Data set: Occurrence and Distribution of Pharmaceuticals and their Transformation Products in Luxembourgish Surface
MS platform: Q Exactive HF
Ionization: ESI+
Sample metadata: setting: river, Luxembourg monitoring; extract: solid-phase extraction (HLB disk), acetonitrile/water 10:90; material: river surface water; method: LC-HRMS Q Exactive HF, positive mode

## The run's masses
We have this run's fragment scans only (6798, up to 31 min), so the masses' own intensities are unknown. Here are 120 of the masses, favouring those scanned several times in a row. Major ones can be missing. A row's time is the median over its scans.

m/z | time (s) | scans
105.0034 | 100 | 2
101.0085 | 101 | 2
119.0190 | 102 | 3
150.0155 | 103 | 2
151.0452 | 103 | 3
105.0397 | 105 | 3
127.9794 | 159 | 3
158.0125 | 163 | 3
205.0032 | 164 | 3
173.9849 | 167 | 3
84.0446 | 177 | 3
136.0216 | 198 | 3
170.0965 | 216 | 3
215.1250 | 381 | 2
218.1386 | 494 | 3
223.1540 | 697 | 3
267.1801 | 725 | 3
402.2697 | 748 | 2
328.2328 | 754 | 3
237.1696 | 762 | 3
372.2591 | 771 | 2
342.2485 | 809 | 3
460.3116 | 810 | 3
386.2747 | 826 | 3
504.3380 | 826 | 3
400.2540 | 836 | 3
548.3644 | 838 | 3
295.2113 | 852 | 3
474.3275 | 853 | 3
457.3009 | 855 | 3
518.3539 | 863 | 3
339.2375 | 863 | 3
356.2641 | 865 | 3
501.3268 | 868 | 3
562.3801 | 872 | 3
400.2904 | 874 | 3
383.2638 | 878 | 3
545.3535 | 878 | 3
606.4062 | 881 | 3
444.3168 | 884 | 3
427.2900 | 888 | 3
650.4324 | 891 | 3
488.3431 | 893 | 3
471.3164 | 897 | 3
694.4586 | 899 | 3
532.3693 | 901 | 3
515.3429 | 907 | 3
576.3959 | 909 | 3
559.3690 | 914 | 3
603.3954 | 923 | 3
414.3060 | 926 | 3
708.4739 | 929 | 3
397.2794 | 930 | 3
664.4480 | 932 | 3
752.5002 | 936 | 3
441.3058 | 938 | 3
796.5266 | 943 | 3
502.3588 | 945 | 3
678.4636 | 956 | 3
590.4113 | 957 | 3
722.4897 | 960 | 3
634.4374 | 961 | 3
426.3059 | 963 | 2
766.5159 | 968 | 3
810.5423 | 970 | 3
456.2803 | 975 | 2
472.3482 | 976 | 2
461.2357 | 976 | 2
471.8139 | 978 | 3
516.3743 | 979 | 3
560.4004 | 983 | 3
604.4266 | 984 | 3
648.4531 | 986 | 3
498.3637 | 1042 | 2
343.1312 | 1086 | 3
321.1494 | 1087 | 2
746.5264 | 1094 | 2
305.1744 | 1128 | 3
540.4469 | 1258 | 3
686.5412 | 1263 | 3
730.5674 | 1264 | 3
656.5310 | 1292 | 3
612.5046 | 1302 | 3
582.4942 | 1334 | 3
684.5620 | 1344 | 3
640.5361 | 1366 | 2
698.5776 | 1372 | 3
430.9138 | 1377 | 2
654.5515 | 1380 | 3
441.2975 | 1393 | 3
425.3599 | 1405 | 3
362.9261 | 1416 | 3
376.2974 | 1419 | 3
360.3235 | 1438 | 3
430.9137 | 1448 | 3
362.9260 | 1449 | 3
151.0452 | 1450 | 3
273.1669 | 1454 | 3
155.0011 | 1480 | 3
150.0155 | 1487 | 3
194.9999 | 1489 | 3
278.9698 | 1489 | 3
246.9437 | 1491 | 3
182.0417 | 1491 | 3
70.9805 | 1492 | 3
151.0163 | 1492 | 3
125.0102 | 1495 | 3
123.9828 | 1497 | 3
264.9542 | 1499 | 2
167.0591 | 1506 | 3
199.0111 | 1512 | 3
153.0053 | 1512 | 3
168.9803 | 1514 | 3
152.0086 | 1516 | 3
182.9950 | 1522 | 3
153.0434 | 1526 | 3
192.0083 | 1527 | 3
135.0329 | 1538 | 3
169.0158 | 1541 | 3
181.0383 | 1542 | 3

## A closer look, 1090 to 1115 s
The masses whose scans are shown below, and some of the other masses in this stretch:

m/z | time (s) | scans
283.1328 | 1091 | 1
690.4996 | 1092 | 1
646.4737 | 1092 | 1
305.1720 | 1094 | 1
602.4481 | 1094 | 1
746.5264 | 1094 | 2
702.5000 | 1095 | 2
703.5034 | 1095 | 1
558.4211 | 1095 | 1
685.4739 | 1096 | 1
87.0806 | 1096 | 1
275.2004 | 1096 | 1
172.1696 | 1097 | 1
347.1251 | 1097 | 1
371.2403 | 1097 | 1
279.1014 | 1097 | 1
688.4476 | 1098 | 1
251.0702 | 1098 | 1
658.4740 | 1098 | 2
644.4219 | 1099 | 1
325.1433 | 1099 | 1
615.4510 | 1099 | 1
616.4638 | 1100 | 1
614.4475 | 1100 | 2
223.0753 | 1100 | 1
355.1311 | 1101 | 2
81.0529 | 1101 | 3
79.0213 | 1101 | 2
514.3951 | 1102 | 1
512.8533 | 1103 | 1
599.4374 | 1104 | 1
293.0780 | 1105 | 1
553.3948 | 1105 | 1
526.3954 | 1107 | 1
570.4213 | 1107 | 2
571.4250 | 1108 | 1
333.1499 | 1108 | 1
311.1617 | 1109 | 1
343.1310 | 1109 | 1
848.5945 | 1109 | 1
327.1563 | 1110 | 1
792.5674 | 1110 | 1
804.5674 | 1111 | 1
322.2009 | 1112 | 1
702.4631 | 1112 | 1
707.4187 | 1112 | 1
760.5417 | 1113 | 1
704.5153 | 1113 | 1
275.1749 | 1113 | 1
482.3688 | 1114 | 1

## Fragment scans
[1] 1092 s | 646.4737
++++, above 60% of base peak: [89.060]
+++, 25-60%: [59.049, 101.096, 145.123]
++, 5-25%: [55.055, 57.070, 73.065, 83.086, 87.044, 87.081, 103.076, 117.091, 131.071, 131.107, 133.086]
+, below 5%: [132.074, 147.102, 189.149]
Ion C31H68NO12+, likely [M+NH4]+ of C31H64O12; structure open. Class: Organooxygen compounds.
Peaks:
m/z 55.055 C4H7+
m/z 57.070 C4H9+
m/z 59.049 C3H7O+
m/z 73.065 C4H9O+
m/z 83.086 C6H11+
m/z 87.044 C4H7O2+
m/z 87.081 C5H11O+
m/z 89.060 C4H9O2+
m/z 101.096 C6H13O+
m/z 103.076 C5H11O2+
m/z 117.091 C6H13O2+
m/z 131.071 C6H11O3+
m/z 131.107 C7H15O2+
m/z 133.086 C6H13O3+
m/z 145.123 C8H17O2+
m/z 147.102 C7H15O3+
m/z 189.149 C10H21O3+

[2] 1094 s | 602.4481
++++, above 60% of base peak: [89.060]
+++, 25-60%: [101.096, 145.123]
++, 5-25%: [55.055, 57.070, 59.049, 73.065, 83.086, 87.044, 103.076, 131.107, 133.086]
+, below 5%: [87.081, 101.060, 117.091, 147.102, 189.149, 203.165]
[M+NH4]+ of C29H60O11; a weak lead is CCCCCOCCOCCOCCOCCOCCOCCOCCOCCOCCOCCOCCCC or something close to it. Class: Organooxygen compounds.
Peaks:
m/z 55.055 C4H7+
m/z 57.070 C4H9+
m/z 59.049 C3H7O+
m/z 73.065 C4H9O+
m/z 83.086 C6H11+
m/z 87.044 C4H7O2+
m/z 87.081 C5H11O+
m/z 89.060 C4H9O2+
m/z 101.096 C6H13O+
m/z 103.076 C5H11O2+
m/z 131.107 C7H15O2+
m/z 133.086 C6H13O3+
m/z 145.123 C8H17O2+
m/z 147.102 C7H15O3+

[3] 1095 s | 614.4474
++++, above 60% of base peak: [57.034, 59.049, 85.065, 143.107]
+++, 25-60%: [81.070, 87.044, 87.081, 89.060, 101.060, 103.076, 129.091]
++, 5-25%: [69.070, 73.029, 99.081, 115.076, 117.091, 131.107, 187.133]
Ion C30H64NO11+, likely [M+NH4]+ of C30H60O11; structure open.
Peaks:
m/z 57.034 C3H5O+
m/z 59.049 C3H7O+
m/z 69.070 C5H9+
m/z 73.029 C3H5O2+
m/z 81.070 C6H9+
m/z 85.065 C5H9O+
m/z 87.044 C4H7O2+
m/z 87.081 C5H11O+
m/z 89.060 C4H9O2+
m/z 99.081 C6H11O+
m/z 101.060 C5H9O2+
m/z 103.076 C5H11O2+
m/z 115.076 C6H11O2+
m/z 117.091 C6H13O2+
m/z 129.091 C7H13O2+
m/z 131.107 C7H15O2+
m/z 143.107 C8H15O2+
m/z 187.133 C10H19O3+

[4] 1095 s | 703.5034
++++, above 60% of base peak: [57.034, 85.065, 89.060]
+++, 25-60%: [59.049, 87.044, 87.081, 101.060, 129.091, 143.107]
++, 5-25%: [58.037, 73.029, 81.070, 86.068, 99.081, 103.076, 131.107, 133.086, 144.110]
Ranked ion formulas (unconfirmed): C37H72N2O8P+, score 0.13. Low-mass fragments fit 143.107 C8H15O2+, 103.076 C5H11O2+, 101.060 C5H9O2+, 99.081 C6H11O+, 89.060 C4H9O2+, 87.081 C5H11O+, 87.044 C4H7O2+, 85.065 C5H9O+, 81.070 C6H9+, 73.029 C3H5O2+, 59.049 C3H7O+, 57.034 C3H5O+. Commonly read as 89.060 (polyethylene glycol unit), though other structures fit.

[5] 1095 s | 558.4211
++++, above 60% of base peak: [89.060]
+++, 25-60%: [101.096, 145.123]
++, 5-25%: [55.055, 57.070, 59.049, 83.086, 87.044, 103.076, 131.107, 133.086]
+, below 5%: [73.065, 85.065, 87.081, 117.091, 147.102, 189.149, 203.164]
Ion C27H60NO10+, likely [M+NH4]+ of C27H56O10; structure open. Class: Organooxygen compounds.
Candidates for C27H56O10 [M+NH4]+, with the chance of each:
CCCCCOCCOCCOCCOCCOCCOCCOCCOCCOCCOCCCC: 0.10
CCCCOCCCOCCOCCOCCOCCOCCOCCOCCOCCOCCCC (in silico): 0.03
other: 0.87
Peaks:
m/z 55.055 C4H7+
m/z 57.070 C4H9+
m/z 59.049 C3H7O+
m/z 73.065 C4H9O+
m/z 83.086 C6H11+
m/z 87.044 C4H7O2+
m/z 87.081 C5H11O+
m/z 89.060 C4H9O2+
m/z 101.096 C6H13O+
m/z 103.076 C5H11O2+
m/z 131.107 C7H15O2+
m/z 133.086 C6H13O3+
m/z 145.123 C8H17O2+
m/z 203.164 C11H23O3+

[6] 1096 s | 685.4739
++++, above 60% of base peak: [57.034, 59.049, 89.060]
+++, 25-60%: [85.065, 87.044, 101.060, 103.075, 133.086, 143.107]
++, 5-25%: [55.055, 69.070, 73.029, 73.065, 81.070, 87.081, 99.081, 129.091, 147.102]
Composition C34H69O13+; not identified further. Another ion of the same compound would help confirm this.
Peaks:
m/z 55.055 C4H7+
m/z 57.034 C3H5O+
m/z 59.049 C3H7O+
m/z 69.070 C5H9+
m/z 73.029 C3H5O2+
m/z 73.065 C4H9O+
m/z 81.070 C6H9+
m/z 85.065 C5H9O+
m/z 87.044 C4H7O2+
m/z 87.081 C5H11O+
m/z 89.060 C4H9O2+
m/z 99.081 C6H11O+
m/z 101.060 C5H9O2+
m/z 103.075 C5H11O2+
m/z 129.091 C7H13O2+
m/z 133.086 C6H13O3+
m/z 143.107 C8H15O2+
m/z 147.102 C7H15O3+

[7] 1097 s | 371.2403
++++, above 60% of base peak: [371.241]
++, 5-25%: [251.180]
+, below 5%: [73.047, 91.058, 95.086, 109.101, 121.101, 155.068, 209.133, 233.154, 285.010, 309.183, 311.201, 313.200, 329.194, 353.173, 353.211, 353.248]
Mass differences fit C3H6 to 329.194. Low-mass fragments fit 121.101 C9H13+, 109.101 C8H13+, 95.086 C7H11+.

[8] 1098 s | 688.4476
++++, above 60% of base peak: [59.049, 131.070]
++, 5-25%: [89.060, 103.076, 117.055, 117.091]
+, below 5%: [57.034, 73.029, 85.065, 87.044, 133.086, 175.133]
Ion C32H66NO14+, likely [M+NH4]+ of C32H62O14; structure open. Class: Carboxylic acids and derivatives.
Peaks:
m/z 59.049 C3H7O+
m/z 89.060 C4H9O2+
m/z 103.076 C5H11O2+
m/z 117.055 C5H9O3+
m/z 117.091 C6H13O2+
m/z 131.070 C6H11O3+

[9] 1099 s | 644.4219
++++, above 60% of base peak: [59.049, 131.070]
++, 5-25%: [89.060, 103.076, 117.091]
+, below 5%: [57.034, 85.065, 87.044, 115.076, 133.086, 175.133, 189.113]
Ion C30H62NO13+, likely [M+NH4]+ of C30H58O13; structure open.
Peaks:
m/z 59.049 C3H7O+
m/z 89.060 C4H9O2+
m/z 103.076 C5H11O2+
m/z 117.091 C6H13O2+
m/z 131.070 C6H11O3+
m/z 133.086 C6H13O3+

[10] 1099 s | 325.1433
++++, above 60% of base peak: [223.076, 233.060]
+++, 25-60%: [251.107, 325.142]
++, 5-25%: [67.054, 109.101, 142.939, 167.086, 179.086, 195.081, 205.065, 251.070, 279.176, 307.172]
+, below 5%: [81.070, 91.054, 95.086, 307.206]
Ion C20H21O4+, likely [M+H]+ of C20H20O4; structure open.
Peaks:
m/z 67.054 C5H7+
m/z 81.070 C6H9+
m/z 91.054 C7H7+
m/z 95.086 C7H11+
m/z 109.101 C8H13+
m/z 167.086 C13H11+ (loss of C7H10O4)
m/z 179.086 C14H11+ (loss of C6H10O4)
m/z 195.081 C14H11O+ (loss of C6H10O3)
m/z 205.065 C15H9O+ (loss of C5H12O3)
m/z 223.076 C15H11O2+ (loss of C5H10O2)
m/z 251.070 C16H11O3+ (loss of C4H10O)
m/z 251.107 C17H15O2+ (loss of C3H6O2)
m/z 325.142 C20H21O4+ (precursor)

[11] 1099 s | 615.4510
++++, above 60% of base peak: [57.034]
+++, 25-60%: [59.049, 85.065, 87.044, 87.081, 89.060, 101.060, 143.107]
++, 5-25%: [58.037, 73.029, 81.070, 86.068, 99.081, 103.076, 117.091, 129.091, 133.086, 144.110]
Low-mass fragments fit 129.091 C7H13O2+, 101.060 C5H9O2+, 99.081 C6H11O+, 89.060 C4H9O2+, 87.081 C5H11O+, 87.044 C4H7O2+, 85.065 C5H9O+, 81.070 C6H9+, 73.029 C3H5O2+, 59.049 C3H7O+, 57.034 C3H5O+. Commonly read as 89.060 (polyethylene glycol unit), though other structures fit.

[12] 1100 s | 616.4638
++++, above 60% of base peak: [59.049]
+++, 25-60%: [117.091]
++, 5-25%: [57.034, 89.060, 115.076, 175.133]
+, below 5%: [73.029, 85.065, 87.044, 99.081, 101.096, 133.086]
[M+NH4]+ of C30H62O11, probably PPG (10), CC(O)COC(C)COC(C)COC(C)COC(C)COC(C)COC(C)COC(C)COC(C)COC(C)CO. Class: Organooxygen compounds.
Candidates for C30H62O11 [M+NH4]+, with the chance of each:
PPG (10), CC(O)COC(C)COC(C)COC(C)COC(C)COC(C)COC(C)COC(C)COC(C)COC(C)CO: 0.80
CC(O)COC(C)COC(C)COC(C)COC(C)COCC(C)OCC(C)OCC(C)OCC(C)OCC(C)O: 0.06
other: 0.14
Peaks:
m/z 57.034 C3H5O+
m/z 59.049 C3H7O+
m/z 89.060 C4H9O2+ (*COC(C)CO)
m/z 99.081 C6H11O+
m/z 115.076 C6H11O2+
m/z 117.091 C6H13O2+
m/z 175.133 C9H19O3+

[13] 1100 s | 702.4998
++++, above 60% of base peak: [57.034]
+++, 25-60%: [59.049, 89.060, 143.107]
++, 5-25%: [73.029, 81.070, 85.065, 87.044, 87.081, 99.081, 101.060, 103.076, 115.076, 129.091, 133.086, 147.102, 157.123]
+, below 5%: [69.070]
Ion C34H72NO13+, likely [M+NH4]+ of C34H68O13; structure open.
Peaks:
m/z 57.034 C3H5O+
m/z 59.049 C3H7O+
m/z 69.070 C5H9+
m/z 73.029 C3H5O2+
m/z 81.070 C6H9+
m/z 85.065 C5H9O+
m/z 87.044 C4H7O2+
m/z 87.081 C5H11O+
m/z 89.060 C4H9O2+
m/z 99.081 C6H11O+
m/z 101.060 C5H9O2+
m/z 103.076 C5H11O2+
m/z 115.076 C6H11O2+
m/z 129.091 C7H13O2+
m/z 133.086 C6H13O3+
m/z 143.107 C8H15O2+
m/z 147.102 C7H15O3+
m/z 157.123 C9H17O2+

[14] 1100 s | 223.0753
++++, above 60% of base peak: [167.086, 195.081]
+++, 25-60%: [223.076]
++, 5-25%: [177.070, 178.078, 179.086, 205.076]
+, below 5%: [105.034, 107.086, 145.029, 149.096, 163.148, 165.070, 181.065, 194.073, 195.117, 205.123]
Ion C15H11O2+, likely [M+H]+ of C15H10O2; structure open.
Candidates for C15H10O2 [M+H]+, with the chance of each:
benzalcoumaranone, O=C1Oc2ccccc2C1=Cc1ccccc1: 0.26
3-(phenylmethylene)-1-isobenzofuranone, O=C1OC(=Cc2ccccc2)c2ccccc21: 0.07
3-Phenylcoumarin, O=c1oc2ccccc2cc1-c1ccccc1: 0.06
4-phenylisochromen-1-one, O=c1occ(-c2ccccc2)c2ccccc12: 0.03
other: 0.58
Peaks:
m/z 145.029 C9H5O2+ (loss of C6H6)
m/z 165.070 C13H9+ (loss of C2H2O2)
m/z 167.086 C13H11+ (loss of C2O2)
m/z 177.070 C14H9+ (loss of CH2O2)
m/z 179.086 C14H11+ (loss of CO2)
m/z 195.081 C14H11O+ (loss of CO)
m/z 223.076 C15H11O2+ (precursor)

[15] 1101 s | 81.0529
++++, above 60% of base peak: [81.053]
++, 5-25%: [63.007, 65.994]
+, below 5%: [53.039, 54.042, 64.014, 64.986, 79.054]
Best ion formula, uncertain: C5H6N+. The selected precursor is its M+1 isotope peak.

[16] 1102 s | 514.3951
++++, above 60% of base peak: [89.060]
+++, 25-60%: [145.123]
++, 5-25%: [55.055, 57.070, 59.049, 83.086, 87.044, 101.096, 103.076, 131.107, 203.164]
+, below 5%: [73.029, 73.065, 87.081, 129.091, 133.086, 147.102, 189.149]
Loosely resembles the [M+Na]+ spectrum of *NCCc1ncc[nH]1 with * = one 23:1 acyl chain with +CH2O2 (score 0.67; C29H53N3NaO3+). Low-mass fragments fit 145.123 C8H17O2+, 131.107 C7H15O2+, 103.076 C5H11O2+, 101.096 C6H13O+, 89.060 C4H9O2+, 87.044 C4H7O2+, 83.086 C6H11+, 59.049 C3H7O+, 57.070 C4H9+, 55.055 C4H7+. Commonly read as 89.060 (polyethylene glycol unit), though other structures fit.

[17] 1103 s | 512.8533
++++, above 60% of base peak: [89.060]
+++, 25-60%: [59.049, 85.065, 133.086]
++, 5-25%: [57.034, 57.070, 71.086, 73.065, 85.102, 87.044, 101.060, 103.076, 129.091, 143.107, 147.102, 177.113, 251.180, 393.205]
Low-mass fragments fit 147.102 C7H15O3+, 129.091 C7H13O2+, 103.076 C5H11O2+, 101.060 C5H9O2+, 89.060 C4H9O2+, 87.044 C4H7O2+, 85.102 C6H13+, 85.065 C5H9O+, 73.065 C4H9O+, 71.086 C5H11+, 59.049 C3H7O+, 57.070 C4H9+, 57.034 C3H5O+. Commonly read as 89.060 (polyethylene glycol unit), though other structures fit.

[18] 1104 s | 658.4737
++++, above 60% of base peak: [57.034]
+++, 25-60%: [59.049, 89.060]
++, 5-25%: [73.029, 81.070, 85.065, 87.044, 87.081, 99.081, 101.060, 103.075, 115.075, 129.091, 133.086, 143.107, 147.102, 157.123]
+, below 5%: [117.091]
Ion C32H68NO12+, likely [M+NH4]+ of C32H64O12; structure open. Class: Organooxygen compounds.
Peaks:
m/z 57.034 C3H5O+
m/z 59.049 C3H7O+
m/z 73.029 C3H5O2+
m/z 81.070 C6H9+
m/z 85.065 C5H9O+
m/z 87.044 C4H7O2+
m/z 87.081 C5H11O+
m/z 89.060 C4H9O2+
m/z 99.081 C6H11O+
m/z 101.060 C5H9O2+
m/z 103.075 C5H11O2+
m/z 115.075 C6H11O2+
m/z 117.091 C6H13O2+
m/z 129.091 C7H13O2+
m/z 133.086 C6H13O3+
m/z 143.107 C8H15O2+
m/z 147.102 C7H15O3+
m/z 157.123 C9H17O2+

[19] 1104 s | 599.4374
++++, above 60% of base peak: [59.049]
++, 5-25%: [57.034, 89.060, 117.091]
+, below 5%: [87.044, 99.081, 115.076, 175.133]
Comes out with scan 12, and together they fit one molecule, C30H62O11, as [M+NH4]+ there and [M+H]+ here. From this scan alone: [M+H]+ of C30H62O11; a weak lead is CC(O)COC(C)COC(C)COC(C)COC(C)COCC(C)OCC(C)OCC(C)OCC(C)OCC(C)O or something close to it. Class: Organooxygen compounds.
Peaks:
m/z 57.034 C3H5O+
m/z 59.049 C3H7O+
m/z 89.060 C4H9O2+
m/z 115.076 C6H11O2+
m/z 117.091 C6H13O2+

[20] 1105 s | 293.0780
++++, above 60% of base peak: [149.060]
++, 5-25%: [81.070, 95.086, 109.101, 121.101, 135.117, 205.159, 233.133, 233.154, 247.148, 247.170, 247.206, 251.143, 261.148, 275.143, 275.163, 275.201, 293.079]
Best ion formula, uncertain: C16H14NaO4+.

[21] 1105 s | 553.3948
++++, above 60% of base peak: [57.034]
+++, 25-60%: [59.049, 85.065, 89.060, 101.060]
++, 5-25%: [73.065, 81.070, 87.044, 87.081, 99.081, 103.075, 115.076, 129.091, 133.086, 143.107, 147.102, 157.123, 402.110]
Best ion formula, uncertain: C28H57O10+. Another ion of the same compound would help confirm this.
Peaks:
m/z 57.034 C3H5O+
m/z 59.049 C3H7O+
m/z 73.065 C4H9O+
m/z 81.070 C6H9+
m/z 85.065 C5H9O+
m/z 87.044 C4H7O2+
m/z 87.081 C5H11O+
m/z 89.060 C4H9O2+
m/z 99.081 C6H11O+
m/z 101.060 C5H9O2+
m/z 103.075 C5H11O2+
m/z 115.076 C6H11O2+
m/z 129.091 C7H13O2+
m/z 133.086 C6H13O3+
m/z 143.107 C8H15O2+
m/z 147.102 C7H15O3+
m/z 157.123 C9H17O2+

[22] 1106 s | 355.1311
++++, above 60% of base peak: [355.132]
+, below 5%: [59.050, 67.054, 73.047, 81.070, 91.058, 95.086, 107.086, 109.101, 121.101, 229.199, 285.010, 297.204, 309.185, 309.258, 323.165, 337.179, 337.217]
Best ion formula, uncertain: C19H24KO4+.

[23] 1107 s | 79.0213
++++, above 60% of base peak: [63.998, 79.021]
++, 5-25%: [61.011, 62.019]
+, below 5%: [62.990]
Dimethyl sulfoxide, C[S+](C)[O-]; C2H6OS, [M+H]+. No standard was run.
Candidates for C2H6OS [M+H]+, with the chance of each:
Dimethyl sulfoxide, C[S+](C)[O-]: 0.90
other: 0.10
Peaks:
m/z 61.011 C2H5S+ (loss of H2O)
m/z 79.021 C2H7OS+ (precursor)

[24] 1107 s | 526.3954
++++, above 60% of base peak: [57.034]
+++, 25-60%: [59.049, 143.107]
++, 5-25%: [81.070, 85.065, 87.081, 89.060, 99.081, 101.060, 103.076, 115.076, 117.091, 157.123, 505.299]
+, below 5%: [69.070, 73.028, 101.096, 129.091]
Ion C26H56NO9+, likely [M+NH4]+ of C26H52O9; structure open.
Peaks:
m/z 57.034 C3H5O+
m/z 59.049 C3H7O+
m/z 69.070 C5H9+
m/z 81.070 C6H9+
m/z 85.065 C5H9O+
m/z 87.081 C5H11O+
m/z 89.060 C4H9O2+
m/z 99.081 C6H11O+
m/z 101.060 C5H9O2+
m/z 103.076 C5H11O2+
m/z 115.076 C6H11O2+
m/z 117.091 C6H13O2+
m/z 129.091 C7H13O2+
m/z 143.107 C8H15O2+
m/z 157.123 C9H17O2+

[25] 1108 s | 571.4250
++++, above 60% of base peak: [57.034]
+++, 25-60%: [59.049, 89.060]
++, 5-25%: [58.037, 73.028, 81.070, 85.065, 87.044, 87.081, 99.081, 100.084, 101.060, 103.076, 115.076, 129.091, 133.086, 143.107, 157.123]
Low-mass fragments fit 143.107 C8H15O2+, 129.091 C7H13O2+, 115.076 C6H11O2+, 103.076 C5H11O2+, 101.060 C5H9O2+, 89.060 C4H9O2+, 87.081 C5H11O+, 87.044 C4H7O2+, 85.065 C5H9O+, 81.070 C6H9+, 73.028 C3H5O2+, 59.049 C3H7O+, 57.034 C3H5O+. Commonly read as 89.060 (polyethylene glycol unit), though other structures fit.

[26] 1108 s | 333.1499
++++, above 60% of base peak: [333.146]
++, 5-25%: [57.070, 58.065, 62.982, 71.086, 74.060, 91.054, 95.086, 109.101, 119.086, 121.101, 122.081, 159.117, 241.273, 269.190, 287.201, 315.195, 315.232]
Low-mass fragments fit 159.117 C12H15+, 122.081 C4H12NO3+, 121.101 C9H13+, 119.086 C9H11+, 109.101 C8H13+, 95.086 C7H11+, 91.054 C7H7+, 74.060 C3H8NO+, 71.086 C5H11+, 58.065 C3H8N+, 57.070 C4H9+. Commonly read as 91.054 (benzyl or tropylium), though other structures fit.

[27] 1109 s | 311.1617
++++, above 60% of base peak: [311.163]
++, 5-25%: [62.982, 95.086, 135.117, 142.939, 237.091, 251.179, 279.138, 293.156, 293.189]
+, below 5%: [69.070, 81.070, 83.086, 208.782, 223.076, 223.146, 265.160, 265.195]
Composition C18H24NaO3+; not identified further. Another ion of the same compound would help confirm this.

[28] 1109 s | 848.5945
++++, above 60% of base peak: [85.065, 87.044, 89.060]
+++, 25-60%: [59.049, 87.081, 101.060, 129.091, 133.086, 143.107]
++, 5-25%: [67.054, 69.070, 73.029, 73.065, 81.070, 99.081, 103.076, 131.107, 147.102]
Low-mass fragments fit 89.060 C4H9O2+, 87.044 C4H7O2+, 81.070 C6H9+, 73.029 C3H5O2+, 69.070 C5H9+, 67.054 C5H7+, 59.049 C3H7O+. Commonly read as 89.060 (polyethylene glycol unit), though other structures fit.

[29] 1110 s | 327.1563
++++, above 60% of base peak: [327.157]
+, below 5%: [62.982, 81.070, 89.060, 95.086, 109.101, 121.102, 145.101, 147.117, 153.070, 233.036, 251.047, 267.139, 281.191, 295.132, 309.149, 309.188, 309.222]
Composition C18H24NaO4+; not identified further. Another ion of the same compound would help confirm this.

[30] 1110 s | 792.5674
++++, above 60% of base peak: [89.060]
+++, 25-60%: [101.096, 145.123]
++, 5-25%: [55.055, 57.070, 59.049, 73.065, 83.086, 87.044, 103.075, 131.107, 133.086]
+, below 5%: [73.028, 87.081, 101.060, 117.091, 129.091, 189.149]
Best ion formula, uncertain: C38H82NO15+.
Peaks:
m/z 55.055 C4H7+
m/z 57.070 C4H9+
m/z 59.049 C3H7O+
m/z 73.065 C4H9O+
m/z 83.086 C6H11+
m/z 87.044 C4H7O2+
m/z 87.081 C5H11O+
m/z 89.060 C4H9O2+
m/z 101.096 C6H13O+
m/z 103.075 C5H11O2+
m/z 117.091 C6H13O2+
m/z 131.107 C7H15O2+
m/z 133.086 C6H13O3+
m/z 145.123 C8H17O2+

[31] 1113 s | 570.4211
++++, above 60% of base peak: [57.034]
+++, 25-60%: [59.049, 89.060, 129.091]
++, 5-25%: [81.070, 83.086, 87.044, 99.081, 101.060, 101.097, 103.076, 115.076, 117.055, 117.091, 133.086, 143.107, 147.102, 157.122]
Ion C28H60NO10+, likely [M+NH4]+ of C28H56O10; structure open.
Peaks:
m/z 57.034 C3H5O+
m/z 59.049 C3H7O+
m/z 81.070 C6H9+
m/z 83.086 C6H11+
m/z 87.044 C4H7O2+
m/z 89.060 C4H9O2+
m/z 99.081 C6H11O+
m/z 101.060 C5H9O2+
m/z 101.097 C6H13O+
m/z 103.076 C5H11O2+
m/z 115.076 C6H11O2+
m/z 117.055 C5H9O3+
m/z 117.091 C6H13O2+
m/z 129.091 C7H13O2+
m/z 133.086 C6H13O3+
m/z 143.107 C8H15O2+
m/z 147.102 C7H15O3+
m/z 157.122 C9H17O2+

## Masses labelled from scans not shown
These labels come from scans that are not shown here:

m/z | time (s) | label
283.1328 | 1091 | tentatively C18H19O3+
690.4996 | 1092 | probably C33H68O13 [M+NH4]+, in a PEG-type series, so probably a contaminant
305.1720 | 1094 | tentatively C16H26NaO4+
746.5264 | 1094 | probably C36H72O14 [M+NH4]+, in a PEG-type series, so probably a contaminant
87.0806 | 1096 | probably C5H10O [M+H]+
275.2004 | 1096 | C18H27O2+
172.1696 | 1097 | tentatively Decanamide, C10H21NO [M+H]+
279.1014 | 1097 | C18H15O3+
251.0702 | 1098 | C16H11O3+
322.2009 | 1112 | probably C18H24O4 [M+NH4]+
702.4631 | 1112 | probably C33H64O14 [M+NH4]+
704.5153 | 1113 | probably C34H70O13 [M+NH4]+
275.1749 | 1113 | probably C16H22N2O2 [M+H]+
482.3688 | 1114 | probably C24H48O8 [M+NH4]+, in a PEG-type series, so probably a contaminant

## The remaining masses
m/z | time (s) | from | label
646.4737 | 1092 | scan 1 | probably C31H64O12 [M+NH4]+, in a PEG-type series, so probably a contaminant
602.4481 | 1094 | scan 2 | tentatively CCCCCOCCOCCOCCOCCOCCOCCOCCOCCOCCOCCOCCCC or an isomer, C29H60O11 [M+NH4]+, usually a lab contaminant
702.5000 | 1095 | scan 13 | probably C34H68O13 [M+NH4]+, in a PEG-type series, so probably a contaminant
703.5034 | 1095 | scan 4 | unlabelled
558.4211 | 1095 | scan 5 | probably C27H56O10 [M+NH4]+, in a PEG-type series, so probably a contaminant
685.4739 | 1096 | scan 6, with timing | probably [M+H]+ of the molecule that gives 702.5000 (C34H68O13), in a PEG-type series, so probably a contaminant
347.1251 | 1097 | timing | probably [M+Na]+ of the molecule that gives 325.1433 (C20H20O4)
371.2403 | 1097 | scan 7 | unlabelled
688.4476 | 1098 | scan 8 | probably C32H62O14 [M+NH4]+
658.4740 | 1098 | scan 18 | probably C32H64O12 [M+NH4]+, in a PEG-type series, so probably a contaminant
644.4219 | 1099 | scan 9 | probably C30H58O13 [M+NH4]+
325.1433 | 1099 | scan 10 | probably C20H20O4 [M+H]+
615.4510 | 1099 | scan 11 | unlabelled
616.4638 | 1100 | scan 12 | likely PPG (10), C30H62O11 [M+NH4]+, usually a lab contaminant
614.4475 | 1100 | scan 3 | probably C30H60O11 [M+NH4]+, in a PEG-type series, so probably a contaminant
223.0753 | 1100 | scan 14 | probably C15H10O2 [M+H]+
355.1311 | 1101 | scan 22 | tentatively C19H24KO4+
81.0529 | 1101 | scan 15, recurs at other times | perhaps an isotope peak of C5H6N+ (perhaps background, or a peak's tail)
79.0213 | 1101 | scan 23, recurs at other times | Dimethyl sulfoxide, C2H6OS [M+H]+, usually a lab contaminant (perhaps background, or a peak's tail)
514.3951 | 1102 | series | probably a PEG-type polymer or detergent, in a series with steps of C2H4O
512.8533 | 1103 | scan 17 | unlabelled
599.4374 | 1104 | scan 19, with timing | tentatively CC(O)COC(C)COC(C)COC(C)COC(C)COCC(C)OCC(C)OCC(C)OCC(C)OCC(C)O or an isomer, C30H62O11 [M+H]+, usually a lab contaminant, though it may just be [M+H]+ of the molecule that gives 616.4638 (likely PPG (10)), usually a lab contaminant
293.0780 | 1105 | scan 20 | tentatively C16H14NaO4+
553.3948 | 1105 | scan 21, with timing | probably [M+H]+ of the molecule that gives 570.4213 (C28H56O10), in a PEG-type series, so probably a contaminant
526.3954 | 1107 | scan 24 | probably C26H52O9 [M+NH4]+, in a PEG-type series, so probably a contaminant
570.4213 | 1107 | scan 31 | probably C28H56O10 [M+NH4]+, in a PEG-type series, so probably a contaminant
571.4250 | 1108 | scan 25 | unlabelled
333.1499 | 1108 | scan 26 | unlabelled
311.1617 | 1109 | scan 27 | probably C18H24NaO3+
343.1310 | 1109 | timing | probably [M+K]+ of the molecule that gives 322.2009 (C18H24O4)
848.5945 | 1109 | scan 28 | unlabelled
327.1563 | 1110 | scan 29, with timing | probably [M+Na]+ of the molecule that gives 322.2009 (C18H24O4)
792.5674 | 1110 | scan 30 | tentatively C38H82NO15+
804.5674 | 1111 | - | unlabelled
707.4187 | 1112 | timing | probably [M+Na]+ of the molecule that gives 702.4631 (C33H64O14)
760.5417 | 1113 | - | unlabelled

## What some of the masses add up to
- At 1095 s, 2 masses probably come from one molecule, C34H68O13, in a PEG-type series, so probably a contaminant: 702.5000 [M+NH4]+ and 685.4739 [M+H]+.
- At 1099 s, 2 masses probably come from one molecule, C20H20O4: 325.1433 [M+H]+ and 347.1251 [M+Na]+.
- At 1107 s, 2 masses probably come from one molecule, C28H56O10, in a PEG-type series, so probably a contaminant: 570.4213 [M+NH4]+ and 553.3948 [M+H]+.
- At 1112 s, 3 masses probably come from one molecule, C18H24O4: 322.2009 [M+NH4]+, 327.1563 [M+Na]+ and 343.1310 [M+K]+.
- At 1112 s, 2 masses probably come from one molecule, C33H64O14: 702.4631 [M+NH4]+ and 707.4187 [M+Na]+.